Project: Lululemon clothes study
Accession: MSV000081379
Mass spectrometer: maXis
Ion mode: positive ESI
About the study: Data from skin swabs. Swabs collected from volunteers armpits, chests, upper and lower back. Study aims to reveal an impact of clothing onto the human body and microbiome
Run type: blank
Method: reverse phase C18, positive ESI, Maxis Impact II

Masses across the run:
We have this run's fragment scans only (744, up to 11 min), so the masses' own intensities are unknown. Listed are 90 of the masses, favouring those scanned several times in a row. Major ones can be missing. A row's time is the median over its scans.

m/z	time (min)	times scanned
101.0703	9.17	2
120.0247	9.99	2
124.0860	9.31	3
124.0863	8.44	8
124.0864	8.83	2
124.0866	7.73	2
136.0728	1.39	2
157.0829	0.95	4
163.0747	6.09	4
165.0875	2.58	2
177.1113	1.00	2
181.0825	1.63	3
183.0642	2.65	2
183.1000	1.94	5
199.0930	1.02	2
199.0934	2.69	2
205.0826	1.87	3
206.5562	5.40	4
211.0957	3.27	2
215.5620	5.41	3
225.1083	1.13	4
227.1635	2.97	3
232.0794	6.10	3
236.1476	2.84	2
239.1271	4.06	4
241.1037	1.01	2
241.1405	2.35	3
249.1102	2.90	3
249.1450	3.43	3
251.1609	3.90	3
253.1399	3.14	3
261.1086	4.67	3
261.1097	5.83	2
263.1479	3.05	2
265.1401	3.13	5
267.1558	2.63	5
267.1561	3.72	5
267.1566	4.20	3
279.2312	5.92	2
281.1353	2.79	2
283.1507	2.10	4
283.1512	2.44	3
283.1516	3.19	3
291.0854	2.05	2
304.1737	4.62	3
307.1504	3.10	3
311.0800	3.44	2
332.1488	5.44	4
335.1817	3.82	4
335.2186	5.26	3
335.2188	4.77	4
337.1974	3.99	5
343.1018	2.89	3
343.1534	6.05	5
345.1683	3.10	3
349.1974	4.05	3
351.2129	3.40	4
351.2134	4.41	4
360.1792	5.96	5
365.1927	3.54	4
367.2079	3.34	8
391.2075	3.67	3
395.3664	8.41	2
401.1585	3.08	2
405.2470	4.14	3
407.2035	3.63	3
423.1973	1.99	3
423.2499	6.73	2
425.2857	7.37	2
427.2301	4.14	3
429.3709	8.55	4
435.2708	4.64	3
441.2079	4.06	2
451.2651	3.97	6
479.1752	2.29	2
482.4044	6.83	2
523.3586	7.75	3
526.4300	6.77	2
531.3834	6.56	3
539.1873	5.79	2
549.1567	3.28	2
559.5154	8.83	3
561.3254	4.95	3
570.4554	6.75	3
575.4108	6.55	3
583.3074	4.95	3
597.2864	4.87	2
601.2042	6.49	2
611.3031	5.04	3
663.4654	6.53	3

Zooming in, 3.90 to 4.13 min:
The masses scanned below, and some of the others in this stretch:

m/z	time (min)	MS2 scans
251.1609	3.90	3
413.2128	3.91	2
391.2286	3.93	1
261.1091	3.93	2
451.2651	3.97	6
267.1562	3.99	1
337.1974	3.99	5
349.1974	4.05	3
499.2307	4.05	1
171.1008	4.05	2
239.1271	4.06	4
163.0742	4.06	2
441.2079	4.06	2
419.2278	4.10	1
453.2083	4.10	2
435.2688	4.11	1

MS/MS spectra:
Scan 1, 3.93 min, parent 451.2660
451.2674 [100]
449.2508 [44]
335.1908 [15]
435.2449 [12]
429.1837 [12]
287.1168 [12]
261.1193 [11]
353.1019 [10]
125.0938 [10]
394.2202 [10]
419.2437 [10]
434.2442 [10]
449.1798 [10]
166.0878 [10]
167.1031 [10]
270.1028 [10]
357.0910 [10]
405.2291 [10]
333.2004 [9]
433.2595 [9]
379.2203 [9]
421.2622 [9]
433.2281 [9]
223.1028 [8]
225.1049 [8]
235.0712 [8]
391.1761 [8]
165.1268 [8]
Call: Precursor loses H2O to 433.2595, CH4O to 419.2437.

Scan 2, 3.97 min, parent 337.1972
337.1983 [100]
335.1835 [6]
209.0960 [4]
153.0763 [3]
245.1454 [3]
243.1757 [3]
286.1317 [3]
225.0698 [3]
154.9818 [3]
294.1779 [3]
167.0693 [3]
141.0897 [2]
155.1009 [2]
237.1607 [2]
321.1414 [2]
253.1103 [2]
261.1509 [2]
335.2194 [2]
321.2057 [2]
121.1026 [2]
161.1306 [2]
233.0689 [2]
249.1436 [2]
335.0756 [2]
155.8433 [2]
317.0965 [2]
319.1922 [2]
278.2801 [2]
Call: Best ion formula, uncertain: C15H25N6O3+. This scan alone may not settle the call.

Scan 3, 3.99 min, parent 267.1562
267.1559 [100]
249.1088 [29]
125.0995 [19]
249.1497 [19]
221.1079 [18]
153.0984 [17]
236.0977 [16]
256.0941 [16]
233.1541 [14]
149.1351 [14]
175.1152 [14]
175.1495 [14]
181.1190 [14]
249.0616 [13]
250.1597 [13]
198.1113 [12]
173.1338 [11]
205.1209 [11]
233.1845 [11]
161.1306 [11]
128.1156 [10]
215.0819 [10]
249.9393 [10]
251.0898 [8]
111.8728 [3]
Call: Best ion formula, uncertain: C15H23O4+. This scan alone may not settle the call. Some main peaks are unassigned, so the spectrum may be mixed.

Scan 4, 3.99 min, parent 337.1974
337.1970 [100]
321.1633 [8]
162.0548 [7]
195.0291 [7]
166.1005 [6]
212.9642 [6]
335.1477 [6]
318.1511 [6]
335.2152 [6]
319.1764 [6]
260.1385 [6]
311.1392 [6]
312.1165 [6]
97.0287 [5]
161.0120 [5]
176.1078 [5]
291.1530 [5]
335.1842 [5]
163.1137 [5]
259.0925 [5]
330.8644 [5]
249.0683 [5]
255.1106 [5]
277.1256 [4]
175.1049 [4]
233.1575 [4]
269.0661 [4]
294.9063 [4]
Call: Best ion formula, uncertain: C15H25N6O3+. This scan alone may not settle the call.

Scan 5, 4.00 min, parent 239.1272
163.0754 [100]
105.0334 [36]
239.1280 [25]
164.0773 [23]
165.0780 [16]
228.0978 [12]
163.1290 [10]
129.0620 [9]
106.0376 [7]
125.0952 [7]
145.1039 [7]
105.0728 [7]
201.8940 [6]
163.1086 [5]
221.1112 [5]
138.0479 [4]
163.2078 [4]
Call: C13H19O4+; most likely C13H18O4 as [M+H]+. No structure assigned. This scan alone may not settle the call. Estimated probability 0.93.
Peak formulas, by exact mass: 105.0334 = C7H5O+; 125.0952 = C8H13O+; 163.0754 = C10H11O2+ (C3H8O2 lost); 239.1280 = C13H19O4+ precursor

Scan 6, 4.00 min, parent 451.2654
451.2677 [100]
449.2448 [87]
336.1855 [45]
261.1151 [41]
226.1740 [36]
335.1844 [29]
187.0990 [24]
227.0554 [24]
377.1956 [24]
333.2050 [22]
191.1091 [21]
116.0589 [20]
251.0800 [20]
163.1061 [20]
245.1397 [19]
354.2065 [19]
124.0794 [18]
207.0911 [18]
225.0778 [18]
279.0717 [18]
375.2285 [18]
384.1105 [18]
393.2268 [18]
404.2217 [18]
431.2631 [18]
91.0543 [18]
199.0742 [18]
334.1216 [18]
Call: Precursor loses HF to 431.2631. Fragments with one fitting formula: 163.1061 C6H15N2O3+.

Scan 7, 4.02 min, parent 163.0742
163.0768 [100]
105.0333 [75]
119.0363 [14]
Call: The ion is C10H11O2+. This scan alone may not settle the call. Estimated probability 0.96.
Ranked candidates: Allyl benzoate, C=CCOC(=O)c1ccccc1 as [M+H]+ (14%); Benzoylacetone, CC(=O)CC(=O)c1ccccc1 as [M+H]+ (6%); 2-phenyl-1,3-dioxan-2-ol, OC1(c2ccccc2)OCCCO1 as [M+H-H2O]+ (3%); not listed (77%)
Peak formulas, by exact mass: 105.0333 = C7H5O+ (C3H6O lost); 163.0768 = C10H11O2+ precursor

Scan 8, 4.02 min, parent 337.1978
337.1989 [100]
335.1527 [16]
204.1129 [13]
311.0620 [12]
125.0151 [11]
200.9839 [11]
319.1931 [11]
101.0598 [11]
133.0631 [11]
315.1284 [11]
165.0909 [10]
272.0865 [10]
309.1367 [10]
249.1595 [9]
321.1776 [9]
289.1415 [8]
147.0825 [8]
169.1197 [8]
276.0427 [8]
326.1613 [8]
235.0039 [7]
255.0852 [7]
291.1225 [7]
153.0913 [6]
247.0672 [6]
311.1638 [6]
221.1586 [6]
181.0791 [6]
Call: Best ion formula, uncertain: C15H25N6O3+. This scan alone may not settle the call.

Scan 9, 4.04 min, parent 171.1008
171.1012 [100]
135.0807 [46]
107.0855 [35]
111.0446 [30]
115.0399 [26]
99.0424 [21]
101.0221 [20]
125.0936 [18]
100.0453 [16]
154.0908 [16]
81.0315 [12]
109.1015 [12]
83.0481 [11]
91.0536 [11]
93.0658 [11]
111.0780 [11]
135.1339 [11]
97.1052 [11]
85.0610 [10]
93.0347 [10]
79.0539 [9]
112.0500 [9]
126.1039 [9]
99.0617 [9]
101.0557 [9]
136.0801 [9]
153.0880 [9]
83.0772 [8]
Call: The ion is C9H15O3+. Estimated probability 0.93.
Ranked candidates for C9H14O3 [M+H]+: 5-[(1R)-1-hydroxybutyl]-3-methylideneoxolan-2-one, C=C1CC(C(O)CCC)OC1=O (4%); 5-pentanoyloxolan-2-one, CCCCC(=O)C1CCC(=O)O1 (4%); 2-(2-hydroxypropyl)cyclohexane-1,4-dione, CC(O)CC1CC(=O)CCC1=O (4%); not listed (88%)
Peak formulas, by exact mass: 79.0539 = C6H7+ (C3H8O3 lost); 83.0481 = C5H7O+ (C4H8O2 lost); 91.0536 = C7H7+; 93.0347 = C6H5O+; 99.0424 = C5H7O2+ (C4H8O lost); 101.0221 = C4H5O3+ (C5H10 lost); 107.0855 = C8H11+ (CH2O2 + H2O lost); 109.1015 = C8H13+ (CH2O3 lost); 111.0446 = C6H7O2+ (C3H8O lost); 115.0399 = C5H7O3+ (C4H8 lost); 135.0807 = C9H11O+ (2 H2O lost); 171.1012 = C9H15O3+ precursor

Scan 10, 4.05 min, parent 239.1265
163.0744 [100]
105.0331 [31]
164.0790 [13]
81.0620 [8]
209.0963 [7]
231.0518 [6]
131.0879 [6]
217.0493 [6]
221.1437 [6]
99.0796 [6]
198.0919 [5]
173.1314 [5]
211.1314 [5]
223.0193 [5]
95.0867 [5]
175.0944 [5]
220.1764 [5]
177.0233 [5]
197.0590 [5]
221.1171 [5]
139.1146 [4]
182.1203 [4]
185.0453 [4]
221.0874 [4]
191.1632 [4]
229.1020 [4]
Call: Best ion formula, uncertain: C13H19O4+. Estimated probability 0.57.
Ranked candidates for C13H18O4 [M+H]+: 1-(2-hydroxypropoxy)propan-2-yl benzoate, CC(O)COCC(C)OC(=O)c1ccccc1 (11%); 1-(1-hydroxypropan-2-yloxy)propan-2-yl benzoate, CC(CO)OCC(C)OC(=O)c1ccccc1 (4%); not listed (85%)
Peak formulas, by exact mass: 95.0867 = C7H11+; 99.0796 = C6H11O+; 105.0331 = C7H5O+; 163.0744 = C10H11O2+ (C3H8O2 lost); 211.1314 = C12H19O3+ (CO lost); 221.1171 = C13H17O3+ (H2O lost)

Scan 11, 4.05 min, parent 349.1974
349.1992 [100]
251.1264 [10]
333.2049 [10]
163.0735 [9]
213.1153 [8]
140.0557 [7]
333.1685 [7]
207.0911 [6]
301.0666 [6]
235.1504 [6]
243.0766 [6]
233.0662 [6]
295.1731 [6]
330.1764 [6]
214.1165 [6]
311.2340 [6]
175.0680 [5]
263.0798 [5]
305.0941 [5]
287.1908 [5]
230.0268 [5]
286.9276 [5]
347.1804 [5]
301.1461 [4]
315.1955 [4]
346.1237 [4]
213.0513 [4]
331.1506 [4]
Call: Best ion formula, uncertain: C20H29O5+. This scan alone may not settle the call.

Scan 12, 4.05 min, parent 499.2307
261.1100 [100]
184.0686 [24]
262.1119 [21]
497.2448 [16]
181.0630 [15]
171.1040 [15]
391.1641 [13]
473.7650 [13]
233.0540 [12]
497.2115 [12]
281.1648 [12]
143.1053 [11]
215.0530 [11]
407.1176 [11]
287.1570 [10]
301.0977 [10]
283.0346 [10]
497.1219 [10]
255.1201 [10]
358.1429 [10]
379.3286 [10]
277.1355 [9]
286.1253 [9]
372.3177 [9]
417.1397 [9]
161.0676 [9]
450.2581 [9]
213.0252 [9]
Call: Appears at about the same time as scan 5, and the two masses fit one molecule, C13H18O4, as [M+H]+ there and [2M+Na]+ here. So this ion is probably C26H36NaO8+.
Peak formulas, by exact mass: 143.1053 = C8H15O2+

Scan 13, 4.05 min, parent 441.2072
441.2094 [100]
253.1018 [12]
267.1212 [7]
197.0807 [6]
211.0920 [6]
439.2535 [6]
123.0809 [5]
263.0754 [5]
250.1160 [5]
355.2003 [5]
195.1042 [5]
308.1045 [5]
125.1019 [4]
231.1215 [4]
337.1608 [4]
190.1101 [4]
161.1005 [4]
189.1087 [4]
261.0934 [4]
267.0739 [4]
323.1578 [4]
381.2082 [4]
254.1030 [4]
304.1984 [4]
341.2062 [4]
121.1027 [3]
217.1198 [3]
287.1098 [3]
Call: Best ion formula, uncertain: C20H34NaO9+.
Peak formulas, by exact mass: 121.1027 = C9H13+; 123.0809 = C8H11O+; 211.0920 = C9H16NaO4+; 217.1198 = C12H18NaO2+; 253.1018 = C11H18NaO5+; 261.0934 = C9H18NaO7+; 267.0739 = C9H15O9+; 355.2003 = C15H31O9+ (C5H3Na lost); 381.2082 = C17H33O9+ (C3HNa lost); 441.2094 = C20H34NaO9+ precursor

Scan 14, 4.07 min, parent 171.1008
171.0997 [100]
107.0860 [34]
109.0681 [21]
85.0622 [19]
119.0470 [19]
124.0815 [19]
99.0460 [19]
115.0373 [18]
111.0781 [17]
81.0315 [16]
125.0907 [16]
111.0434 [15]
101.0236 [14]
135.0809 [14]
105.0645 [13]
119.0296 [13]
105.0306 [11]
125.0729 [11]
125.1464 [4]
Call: The ion is C9H15O3+. This scan alone may not settle the call.

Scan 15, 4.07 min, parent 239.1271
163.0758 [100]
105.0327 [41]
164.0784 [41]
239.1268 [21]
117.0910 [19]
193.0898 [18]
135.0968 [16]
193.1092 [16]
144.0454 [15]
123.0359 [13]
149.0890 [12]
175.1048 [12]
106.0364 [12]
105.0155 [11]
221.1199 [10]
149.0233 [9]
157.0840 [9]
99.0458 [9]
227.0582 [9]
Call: C13H19O4+; most likely C13H18O4 as [M+H]+. No structure assigned. This scan alone may not settle the call. Estimated probability 0.87.
Ranked candidates for C13H18O4 [M+H]+: 1-(2-hydroxypropoxy)propan-2-yl benzoate, CC(O)COCC(C)OC(=O)c1ccccc1 (31%); 1-(1-hydroxypropan-2-yloxy)propan-2-yl benzoate, CC(CO)OCC(C)OC(=O)c1ccccc1 (3%); not listed (66%)
Peak formulas, by exact mass: 99.0458 = C5H7O2+; 105.0327 = C7H5O+; 117.0910 = C6H13O2+; 163.0758 = C10H11O2+ (C3H8O2 lost); 221.1199 = C13H17O3+ (H2O lost); 239.1268 = C13H19O4+ precursor

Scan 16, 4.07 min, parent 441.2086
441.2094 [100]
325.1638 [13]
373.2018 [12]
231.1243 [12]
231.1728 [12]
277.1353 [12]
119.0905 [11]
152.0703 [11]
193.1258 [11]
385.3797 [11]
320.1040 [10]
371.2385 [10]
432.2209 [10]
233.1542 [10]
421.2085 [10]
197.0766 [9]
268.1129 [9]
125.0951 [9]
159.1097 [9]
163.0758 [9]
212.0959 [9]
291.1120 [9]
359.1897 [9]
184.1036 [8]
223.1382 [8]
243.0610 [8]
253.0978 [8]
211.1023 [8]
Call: Best ion formula, uncertain: C20H34NaO9+. Another ion of the same compound would help confirm this.

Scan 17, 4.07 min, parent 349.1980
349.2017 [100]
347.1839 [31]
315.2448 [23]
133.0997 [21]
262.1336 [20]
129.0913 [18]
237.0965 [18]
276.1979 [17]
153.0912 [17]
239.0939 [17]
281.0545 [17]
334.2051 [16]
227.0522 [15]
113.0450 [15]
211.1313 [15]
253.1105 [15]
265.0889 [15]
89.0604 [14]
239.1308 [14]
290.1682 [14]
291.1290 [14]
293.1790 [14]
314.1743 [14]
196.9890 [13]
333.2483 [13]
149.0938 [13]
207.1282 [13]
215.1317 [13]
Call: Best ion formula, uncertain: C20H29O5+. This scan alone may not settle the call. Some main peaks are unassigned, so the spectrum may be mixed.

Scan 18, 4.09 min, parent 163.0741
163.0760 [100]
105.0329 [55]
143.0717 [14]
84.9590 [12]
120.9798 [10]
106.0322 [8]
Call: Best ion formula, uncertain: C10H11O2+. May be an in-source fragment. Estimated probability 0.90.
Peak formulas, by exact mass: 105.0329 = C7H5O+ (C3H6O lost); 163.0760 = C10H11O2+ precursor

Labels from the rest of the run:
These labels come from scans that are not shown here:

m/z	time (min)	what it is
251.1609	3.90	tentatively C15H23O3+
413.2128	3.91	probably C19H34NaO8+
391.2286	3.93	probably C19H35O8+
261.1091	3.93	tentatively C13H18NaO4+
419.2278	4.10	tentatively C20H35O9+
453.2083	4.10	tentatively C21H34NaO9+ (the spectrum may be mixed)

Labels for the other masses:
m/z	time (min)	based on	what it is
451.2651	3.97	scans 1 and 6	unknown
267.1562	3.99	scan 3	tentatively C15H23O4+ (the spectrum may be mixed)
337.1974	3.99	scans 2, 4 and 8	tentatively C15H25N6O3+
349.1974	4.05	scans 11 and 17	tentatively C20H29O5+
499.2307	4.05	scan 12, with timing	probably [2M+Na]+ of the molecule that gives 239.1271 (C13H18O4)
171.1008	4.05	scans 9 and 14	C9H15O3+
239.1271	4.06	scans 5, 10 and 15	probably C13H18O4 [M+H]+
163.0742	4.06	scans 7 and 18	probably C10H11O2+
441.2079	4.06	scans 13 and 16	tentatively C20H34NaO9+
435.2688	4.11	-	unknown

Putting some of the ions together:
- At 4.06 min, 2 masses probably come from one molecule, C13H18O4: 239.1271 [M+H]+ and 499.2307 [2M+Na]+.